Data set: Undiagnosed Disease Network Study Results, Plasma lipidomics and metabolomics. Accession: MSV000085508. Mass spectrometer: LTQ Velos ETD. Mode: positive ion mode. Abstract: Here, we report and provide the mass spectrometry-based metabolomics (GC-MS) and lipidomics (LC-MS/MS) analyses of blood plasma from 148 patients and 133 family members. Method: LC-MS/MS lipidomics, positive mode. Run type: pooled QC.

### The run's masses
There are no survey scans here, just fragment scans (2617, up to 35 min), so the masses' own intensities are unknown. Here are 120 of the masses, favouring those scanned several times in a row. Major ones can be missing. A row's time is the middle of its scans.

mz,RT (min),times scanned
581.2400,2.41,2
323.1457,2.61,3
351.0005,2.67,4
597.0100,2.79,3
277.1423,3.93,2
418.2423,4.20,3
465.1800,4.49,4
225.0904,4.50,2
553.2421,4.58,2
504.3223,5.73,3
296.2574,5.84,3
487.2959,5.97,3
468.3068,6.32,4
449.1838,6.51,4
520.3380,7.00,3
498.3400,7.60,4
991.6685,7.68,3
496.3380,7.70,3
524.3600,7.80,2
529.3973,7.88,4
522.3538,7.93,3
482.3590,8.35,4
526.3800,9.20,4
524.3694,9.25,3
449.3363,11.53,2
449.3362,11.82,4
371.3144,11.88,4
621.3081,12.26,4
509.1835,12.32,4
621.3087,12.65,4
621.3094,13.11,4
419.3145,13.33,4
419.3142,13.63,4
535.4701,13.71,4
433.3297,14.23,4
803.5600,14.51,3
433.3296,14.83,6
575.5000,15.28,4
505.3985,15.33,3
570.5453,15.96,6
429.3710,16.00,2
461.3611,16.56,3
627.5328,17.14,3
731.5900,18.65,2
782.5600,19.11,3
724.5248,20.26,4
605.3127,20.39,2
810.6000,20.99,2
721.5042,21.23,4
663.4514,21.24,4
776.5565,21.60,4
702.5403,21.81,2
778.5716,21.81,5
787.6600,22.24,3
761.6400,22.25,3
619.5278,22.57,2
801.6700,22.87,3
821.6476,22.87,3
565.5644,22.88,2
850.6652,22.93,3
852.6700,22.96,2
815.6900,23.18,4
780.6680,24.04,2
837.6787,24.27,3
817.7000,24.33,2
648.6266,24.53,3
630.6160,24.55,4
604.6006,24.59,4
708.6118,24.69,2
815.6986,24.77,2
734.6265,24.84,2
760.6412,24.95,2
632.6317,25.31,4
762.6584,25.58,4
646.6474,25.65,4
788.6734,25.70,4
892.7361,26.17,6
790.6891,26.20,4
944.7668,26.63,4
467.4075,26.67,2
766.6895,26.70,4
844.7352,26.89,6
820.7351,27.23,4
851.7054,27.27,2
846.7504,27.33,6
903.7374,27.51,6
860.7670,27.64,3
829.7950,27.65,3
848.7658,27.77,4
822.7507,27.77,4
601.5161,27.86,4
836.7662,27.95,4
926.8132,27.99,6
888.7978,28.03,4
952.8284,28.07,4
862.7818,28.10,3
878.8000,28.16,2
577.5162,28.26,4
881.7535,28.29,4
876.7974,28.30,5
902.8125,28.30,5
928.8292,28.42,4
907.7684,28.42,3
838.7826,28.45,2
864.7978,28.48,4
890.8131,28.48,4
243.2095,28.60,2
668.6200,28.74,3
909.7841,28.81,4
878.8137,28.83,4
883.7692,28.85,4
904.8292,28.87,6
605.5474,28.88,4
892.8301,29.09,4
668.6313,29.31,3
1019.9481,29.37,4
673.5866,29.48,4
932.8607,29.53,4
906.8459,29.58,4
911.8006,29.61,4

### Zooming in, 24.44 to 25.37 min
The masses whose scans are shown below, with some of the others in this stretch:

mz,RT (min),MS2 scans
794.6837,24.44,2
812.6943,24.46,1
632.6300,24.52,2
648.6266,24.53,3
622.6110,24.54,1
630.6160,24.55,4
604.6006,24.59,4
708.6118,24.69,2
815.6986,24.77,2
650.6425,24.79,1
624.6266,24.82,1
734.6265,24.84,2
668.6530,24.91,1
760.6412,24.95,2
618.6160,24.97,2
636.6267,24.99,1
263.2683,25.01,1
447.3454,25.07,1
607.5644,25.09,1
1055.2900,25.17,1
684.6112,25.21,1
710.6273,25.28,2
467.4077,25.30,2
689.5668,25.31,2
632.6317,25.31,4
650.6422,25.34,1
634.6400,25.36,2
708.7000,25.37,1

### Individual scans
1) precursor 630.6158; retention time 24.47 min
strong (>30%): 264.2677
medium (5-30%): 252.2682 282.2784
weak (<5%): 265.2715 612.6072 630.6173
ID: Lipid: Cer 18:1;O2/24:1 (C42H81NO3, [M+H-H2O]+).
Peaks: 252.2682 C17H34N+; 264.2677 C18H34N+; 282.2784 C18H36NO+; 630.6173 C42H80NO2+ precursor

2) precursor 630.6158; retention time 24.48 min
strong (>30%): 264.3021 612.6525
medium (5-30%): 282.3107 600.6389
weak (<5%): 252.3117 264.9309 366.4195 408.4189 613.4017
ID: Ion formula C42H80NO2+; adduct and structure open. A better scan would help confirm this. Much of the strong signal is not assigned to this ion.

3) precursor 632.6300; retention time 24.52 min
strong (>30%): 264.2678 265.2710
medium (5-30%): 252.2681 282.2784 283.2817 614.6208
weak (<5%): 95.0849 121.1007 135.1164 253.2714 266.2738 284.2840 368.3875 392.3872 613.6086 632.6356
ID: Level 3: Cer 18:1;O2/24:0 | C42H83NO3 | [M+H-H2O]+.
Peaks: 252.2681 C17H34N+; 264.2678 C18H34N+; 282.2784 C18H36NO+; 614.6208 C42H80NO+ (H2O lost); 632.6356 C42H82NO2+ precursor

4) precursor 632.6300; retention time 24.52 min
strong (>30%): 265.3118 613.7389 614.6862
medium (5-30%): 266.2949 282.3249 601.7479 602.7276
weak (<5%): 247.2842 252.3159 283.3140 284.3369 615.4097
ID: Likely inorganic or metal-containing ion.

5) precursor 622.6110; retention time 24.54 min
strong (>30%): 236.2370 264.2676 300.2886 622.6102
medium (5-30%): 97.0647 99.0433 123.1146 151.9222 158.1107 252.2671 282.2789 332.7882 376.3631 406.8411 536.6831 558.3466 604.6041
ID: ceramide; Cer 40:1;O2; C40H79NO3; [M+H]+.
Peaks: 97.0647 C6H9O+; 99.0433 C5H7O2+; 236.2370 C16H30N+; 252.2671 C17H34N+; 264.2676 C18H34N+; 282.2789 C18H36NO+; 300.2886 C18H38NO2+; 622.6102 C40H80NO3+ precursor

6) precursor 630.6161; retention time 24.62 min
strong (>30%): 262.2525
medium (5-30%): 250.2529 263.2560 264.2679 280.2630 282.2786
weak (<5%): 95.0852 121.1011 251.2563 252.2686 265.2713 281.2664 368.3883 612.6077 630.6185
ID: Tentatively the lipid Cer 42:2;O2 (C42H81NO3, [M+H-H2O]+).
Peaks: 250.2529 C17H32N+; 262.2525 C18H32N+; 264.2679 C18H34N+; 280.2630 C18H34NO+; 282.2786 C18H36NO+; 630.6185 C42H80NO2+ precursor

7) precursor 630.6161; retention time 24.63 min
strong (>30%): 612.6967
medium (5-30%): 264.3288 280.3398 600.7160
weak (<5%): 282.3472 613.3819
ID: Ion formula C42H80NO2+; adduct and structure open. A better scan would help confirm this. Much of the strong signal is not assigned to this ion.

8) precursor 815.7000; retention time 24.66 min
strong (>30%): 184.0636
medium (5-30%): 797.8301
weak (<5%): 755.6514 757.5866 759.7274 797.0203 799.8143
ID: Best ion formula, uncertain: C47H96N2O6P+. A better scan would help confirm this.

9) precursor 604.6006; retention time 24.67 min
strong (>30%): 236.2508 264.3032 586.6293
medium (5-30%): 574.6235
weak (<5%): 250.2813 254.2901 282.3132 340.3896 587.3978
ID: Appears at about the same time as scan 5, and the two masses fit one molecule, C40H79NO3, as [M+H]+ there and [M+H-H2O]+ here. So this ion is probably C40H78NO2+.

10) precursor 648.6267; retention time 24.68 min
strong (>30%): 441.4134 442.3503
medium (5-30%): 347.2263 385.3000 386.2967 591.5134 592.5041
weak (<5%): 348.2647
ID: This mass peaks at the same time as that of scan 1, and together they fit one molecule, C42H81NO3, as [M+H-H2O]+ there and [M+H]+ here. That would make the ion C42H82NO3+.

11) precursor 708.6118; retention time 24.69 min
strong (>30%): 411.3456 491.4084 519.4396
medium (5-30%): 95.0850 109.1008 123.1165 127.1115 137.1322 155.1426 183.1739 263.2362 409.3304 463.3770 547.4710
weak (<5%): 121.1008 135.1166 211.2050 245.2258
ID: Lipid: TG 40:2 (C43H78O6, [M+NH4]+). Sum composition; the individual chains are not resolved.
Peaks: 95.0850 C7H11+; 109.1008 C8H13+; 123.1165 C9H15+; 127.1115 C8H15O+; 137.1322 C10H17+; 155.1426 C10H19O+; 183.1739 C12H23O+; 263.2362 C18H31O+; 409.3304 C25H45O4+; 411.3456 C25H47O4+; 463.3770 C29H51O4+; 491.4084 C31H55O4+; 519.4396 C33H59O4+; 547.4710 C35H63O4+

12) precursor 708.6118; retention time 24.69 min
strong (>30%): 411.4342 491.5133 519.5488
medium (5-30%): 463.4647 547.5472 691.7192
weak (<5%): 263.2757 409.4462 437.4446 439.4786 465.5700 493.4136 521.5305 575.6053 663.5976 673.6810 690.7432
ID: Ion formula C43H82NO6+; adduct and structure open. A better scan would help confirm this. Much of the strong signal is not assigned to this ion.

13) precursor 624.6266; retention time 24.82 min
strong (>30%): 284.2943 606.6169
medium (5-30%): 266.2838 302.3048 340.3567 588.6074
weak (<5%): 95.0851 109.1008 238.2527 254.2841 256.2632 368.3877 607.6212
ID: Cer 40:0;O2, C40H81NO3, [M+H]+ (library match). Only the total of carbons and double bonds is known.
Peaks: 95.0851 C7H11+; 109.1008 C8H13+; 238.2527 C16H32N+; 254.2841 C17H36N+; 256.2632 C16H34NO+; 266.2838 C18H36N+; 284.2943 C18H38NO+; 302.3048 C18H40NO2+; 340.3567 C22H46NO+; 368.3877 C24H50NO+; 588.6074 C40H78NO+ (2 H2O lost); 606.6169 C40H80NO2+ (H2O lost)

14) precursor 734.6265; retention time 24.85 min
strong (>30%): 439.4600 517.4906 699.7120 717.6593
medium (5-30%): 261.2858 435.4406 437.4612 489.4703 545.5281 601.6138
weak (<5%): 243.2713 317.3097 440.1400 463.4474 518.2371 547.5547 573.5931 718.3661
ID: Best ion formula, uncertain: C45H84NO6+. A better scan would help confirm this. Much of the strong signal is not assigned to this ion.

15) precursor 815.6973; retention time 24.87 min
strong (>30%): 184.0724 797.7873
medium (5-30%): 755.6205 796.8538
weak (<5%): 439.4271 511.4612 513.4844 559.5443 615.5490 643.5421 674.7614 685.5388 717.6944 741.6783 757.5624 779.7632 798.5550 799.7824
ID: sphingomyelin; SM 42:1;O2; C47H95N2O6P; [M+H]+.
Peaks: 184.0724 C5H15NO4P+

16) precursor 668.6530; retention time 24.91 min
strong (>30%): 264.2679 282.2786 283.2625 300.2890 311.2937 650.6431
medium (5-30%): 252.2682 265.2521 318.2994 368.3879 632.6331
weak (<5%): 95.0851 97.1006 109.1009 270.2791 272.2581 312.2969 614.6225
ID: Likely the lipid Cer 42:0;O3 (C42H85NO4, [M+H]+).
Peaks: 95.0851 C7H11+; 252.2682 C17H34N+; 264.2679 C18H34N+; 265.2521 C18H33O+; 282.2786 C18H36NO+; 283.2625 C18H35O2+; 300.2890 C18H38NO2+; 311.2937 C20H39O2+; 318.2994 C18H40NO3+; 368.3879 C24H50NO+; 632.6331 C42H82NO2+ (2 H2O lost); 650.6431 C42H84NO3+ (H2O lost)

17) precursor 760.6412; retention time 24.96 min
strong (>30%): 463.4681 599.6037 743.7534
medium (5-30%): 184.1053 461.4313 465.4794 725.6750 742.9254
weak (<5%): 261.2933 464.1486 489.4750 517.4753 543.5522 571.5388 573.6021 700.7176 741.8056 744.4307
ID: Ion formula C47H86NO6+; adduct and structure open. A better scan would help confirm this. Much of the strong signal is not assigned to this ion.

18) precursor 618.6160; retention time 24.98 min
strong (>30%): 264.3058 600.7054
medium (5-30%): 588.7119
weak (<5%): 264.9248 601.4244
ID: Ion formula C41H80NO2+; adduct and structure open. A better scan would help confirm this. Much of the strong signal is not assigned to this ion.

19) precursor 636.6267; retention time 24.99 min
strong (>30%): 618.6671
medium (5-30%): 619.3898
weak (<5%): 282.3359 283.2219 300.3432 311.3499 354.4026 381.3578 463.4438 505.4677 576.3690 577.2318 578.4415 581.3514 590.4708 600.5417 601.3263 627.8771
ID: Best ion formula, uncertain: C41H82NO3+. Much of the strong signal is not assigned to this ion.

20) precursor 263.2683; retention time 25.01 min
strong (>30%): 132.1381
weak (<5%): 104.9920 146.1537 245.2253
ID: Best ion formula, uncertain: C14H35N2O2+.
Peaks: 132.1381 C7H18NO+

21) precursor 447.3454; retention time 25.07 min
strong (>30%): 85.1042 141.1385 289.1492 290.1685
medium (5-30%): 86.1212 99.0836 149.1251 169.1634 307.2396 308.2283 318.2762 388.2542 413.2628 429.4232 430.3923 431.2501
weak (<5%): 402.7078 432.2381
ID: Best ion formula, uncertain: C28H47O4+. Much of the strong signal is not assigned to this ion.

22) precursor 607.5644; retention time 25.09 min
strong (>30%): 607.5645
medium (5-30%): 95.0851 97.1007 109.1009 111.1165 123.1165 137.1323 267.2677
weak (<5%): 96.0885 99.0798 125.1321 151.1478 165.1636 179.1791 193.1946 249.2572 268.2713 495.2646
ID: Ion formula C39H75O4+; adduct and structure open.
Peaks: 95.0851 C7H11+; 97.1007 C7H13+; 109.1009 C8H13+; 111.1165 C8H15+; 123.1165 C9H15+; 125.1321 C9H17+; 137.1323 C10H17+; 151.1478 C11H19+; 165.1636 C12H21+; 249.2572 C18H33+; 267.2677 C18H35O+; 607.5645 C39H75O4+ precursor

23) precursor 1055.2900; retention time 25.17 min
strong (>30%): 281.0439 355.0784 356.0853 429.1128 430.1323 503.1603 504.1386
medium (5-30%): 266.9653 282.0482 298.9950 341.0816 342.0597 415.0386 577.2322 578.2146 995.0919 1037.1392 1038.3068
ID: Likely siloxane background ion. A better scan would help confirm this.

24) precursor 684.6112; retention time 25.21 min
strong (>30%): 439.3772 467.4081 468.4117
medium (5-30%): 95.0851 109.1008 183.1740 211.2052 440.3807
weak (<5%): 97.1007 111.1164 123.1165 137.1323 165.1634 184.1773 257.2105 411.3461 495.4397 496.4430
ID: triacylglycerol; TG 38:0; C41H78O6; [M+NH4]+.
Peaks: 95.0851 C7H11+; 109.1008 C8H13+; 123.1165 C9H15+; 183.1740 C12H23O+; 211.2052 C14H27O+; 439.3772 C27H51O4+; 467.4081 C29H55O4+; 495.4397 C31H59O4+

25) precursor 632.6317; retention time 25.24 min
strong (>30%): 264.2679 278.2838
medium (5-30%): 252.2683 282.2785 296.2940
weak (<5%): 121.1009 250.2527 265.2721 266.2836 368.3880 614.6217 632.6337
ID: ceramide; Cer 42:1;O2; C42H83NO3; [M+H-H2O]+. Only the total of carbons and double bonds is known.
Peaks: 252.2683 C17H34N+; 264.2679 C18H34N+; 266.2836 C18H36N+; 278.2838 C19H36N+; 282.2785 C18H36NO+; 296.2940 C19H38NO+; 632.6337 C42H82NO2+ precursor

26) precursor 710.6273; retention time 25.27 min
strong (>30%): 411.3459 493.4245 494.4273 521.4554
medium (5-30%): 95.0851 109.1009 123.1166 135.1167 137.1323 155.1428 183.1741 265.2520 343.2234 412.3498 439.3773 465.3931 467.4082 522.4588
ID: Level 3: TG 40:1 | C43H80O6 | [M+NH4]+. Sum composition; the individual chains are not resolved.
Peaks: 95.0851 C7H11+; 109.1009 C8H13+; 123.1166 C9H15+; 135.1167 C10H15+; 137.1323 C10H17+; 155.1428 C10H19O+; 183.1741 C12H23O+; 265.2520 C18H33O+; 411.3459 C25H47O4+; 439.3773 C27H51O4+; 465.3931 C29H53O4+; 467.4082 C29H55O4+; 493.4245 C31H57O4+; 521.4554 C33H61O4+

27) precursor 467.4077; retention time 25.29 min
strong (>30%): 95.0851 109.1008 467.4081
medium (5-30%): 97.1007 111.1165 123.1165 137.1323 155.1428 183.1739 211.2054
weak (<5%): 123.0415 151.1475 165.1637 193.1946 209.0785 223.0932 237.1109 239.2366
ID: Best ion formula, uncertain: C29H55O4+. Class: Glycerolipids.
Peaks: 95.0851 C7H11+; 97.1007 C7H13+; 109.1008 C8H13+; 111.1165 C8H15+; 123.1165 C9H15+; 137.1323 C10H17+; 155.1428 C10H19O+; 165.1637 C12H21+; 183.1739 C12H23O+; 193.1946 C14H25+; 211.2054 C14H27O+; 239.2366 C16H31O+; 467.4081 C29H55O4+ precursor

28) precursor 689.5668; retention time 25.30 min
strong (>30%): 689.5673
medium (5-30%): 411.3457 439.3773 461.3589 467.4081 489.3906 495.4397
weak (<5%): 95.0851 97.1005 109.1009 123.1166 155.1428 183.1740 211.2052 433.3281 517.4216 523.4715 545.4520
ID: Best ion formula, uncertain: C41H78NaO6+.
Peaks: 95.0851 C7H11+; 109.1009 C8H13+; 123.1166 C9H15+; 155.1428 C10H19O+; 183.1740 C12H23O+; 211.2052 C14H27O+; 411.3457 C25H47O4+; 433.3281 C25H46NaO4+; 439.3773 C27H51O4+; 461.3589 C27H50NaO4+; 467.4081 C29H55O4+; 489.3906 C29H54NaO4+; 495.4397 C31H59O4+; 517.4216 C31H58NaO4+; 523.4715 C33H63O4+; 689.5673 C41H78NaO6+ precursor

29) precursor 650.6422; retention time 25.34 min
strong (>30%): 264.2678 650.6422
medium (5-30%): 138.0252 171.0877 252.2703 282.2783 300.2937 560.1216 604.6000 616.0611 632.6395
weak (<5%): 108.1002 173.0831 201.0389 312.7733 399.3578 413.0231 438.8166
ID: Comes out with scan 25, and together they fit one molecule, C42H83NO3, as [M+H-H2O]+ there and [M+H]+ here. The fragments point to ceramide: Cer 18:1;O2/24:0, C42H83NO3, [M+H]+. Double-bond positions are not determined.
Peaks: 264.2678 C18H34N+; 282.2783 C18H36NO+; 604.6000 C40H78NO2+ (C2H6O lost); 650.6422 C42H84NO3+ precursor

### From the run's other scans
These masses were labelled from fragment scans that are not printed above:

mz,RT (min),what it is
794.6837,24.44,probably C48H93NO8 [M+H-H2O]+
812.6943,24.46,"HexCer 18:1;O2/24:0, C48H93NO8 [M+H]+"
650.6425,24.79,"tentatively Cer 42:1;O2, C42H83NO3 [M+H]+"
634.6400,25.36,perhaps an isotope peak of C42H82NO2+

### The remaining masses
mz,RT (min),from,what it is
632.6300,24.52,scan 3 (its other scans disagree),"Cer 18:1;O2/24:0, C42H83NO3 [M+H-H2O]+"
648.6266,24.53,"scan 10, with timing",probably [M+H]+ of the molecule that gives 630.6160 (Cer 18:1;O2/24:1)
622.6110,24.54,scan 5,"Cer 40:1;O2, C40H79NO3 [M+H]+"
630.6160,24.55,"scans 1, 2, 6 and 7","Cer 18:1;O2/24:1, C42H81NO3 [M+H-H2O]+"
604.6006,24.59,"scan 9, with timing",probably [M+H-H2O]+ of the molecule that gives 622.6110 (Cer 40:1;O2)
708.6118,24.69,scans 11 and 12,"TG 40:2, C43H78O6 [M+NH4]+"
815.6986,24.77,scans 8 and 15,"SM 42:1;O2, C47H95N2O6P [M+H]+"
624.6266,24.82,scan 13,"putatively Cer 40:0;O2, C40H81NO3 [M+H]+"
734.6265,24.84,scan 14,tentatively C45H84NO6+ (the spectrum may be mixed)
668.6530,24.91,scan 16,"likely Cer 42:0;O3, C42H85NO4 [M+H]+"
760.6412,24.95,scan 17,probably C47H86NO6+ (the spectrum may be mixed)
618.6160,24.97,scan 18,probably C41H80NO2+ (the spectrum may be mixed)
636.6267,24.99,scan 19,tentatively C41H82NO3+ (the spectrum may be mixed)
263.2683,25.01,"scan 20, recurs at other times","tentatively C14H35N2O2+ (perhaps background, or a peak's tail)"
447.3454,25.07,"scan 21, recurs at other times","tentatively C28H47O4+ (the spectrum may be mixed) (perhaps background, or a peak's tail)"
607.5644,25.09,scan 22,C39H75O4+
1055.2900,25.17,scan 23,probably a siloxane background ion
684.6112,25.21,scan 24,"TG 38:0, C41H78O6 [M+NH4]+"
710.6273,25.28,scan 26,"TG 40:1, C43H80O6 [M+NH4]+"
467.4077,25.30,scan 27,tentatively C29H55O4+
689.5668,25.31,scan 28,tentatively C41H78NaO6+
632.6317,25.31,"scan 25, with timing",probably [M+H-H2O]+ of the molecule that gives 650.6422 (Cer 18:1;O2/24:0)
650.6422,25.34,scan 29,"Cer 18:1;O2/24:0, C42H83NO3 [M+H]+"
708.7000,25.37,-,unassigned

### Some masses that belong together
- At 24.54 min, 2 masses probably come from one molecule, Cer 40:1;O2 (C40H79NO3): 622.6110 [M+H]+ and 604.6006 [M+H-H2O]+.
- At 24.55 min, 2 masses probably come from one molecule, Cer 18:1;O2/24:1 (C42H81NO3): 630.6160 [M+H-H2O]+ and 648.6266 [M+H]+.
- At 25.34 min, 2 masses probably come from one molecule, Cer 18:1;O2/24:0 (C42H83NO3): 650.6422 [M+H]+ and 632.6317 [M+H-H2O]+.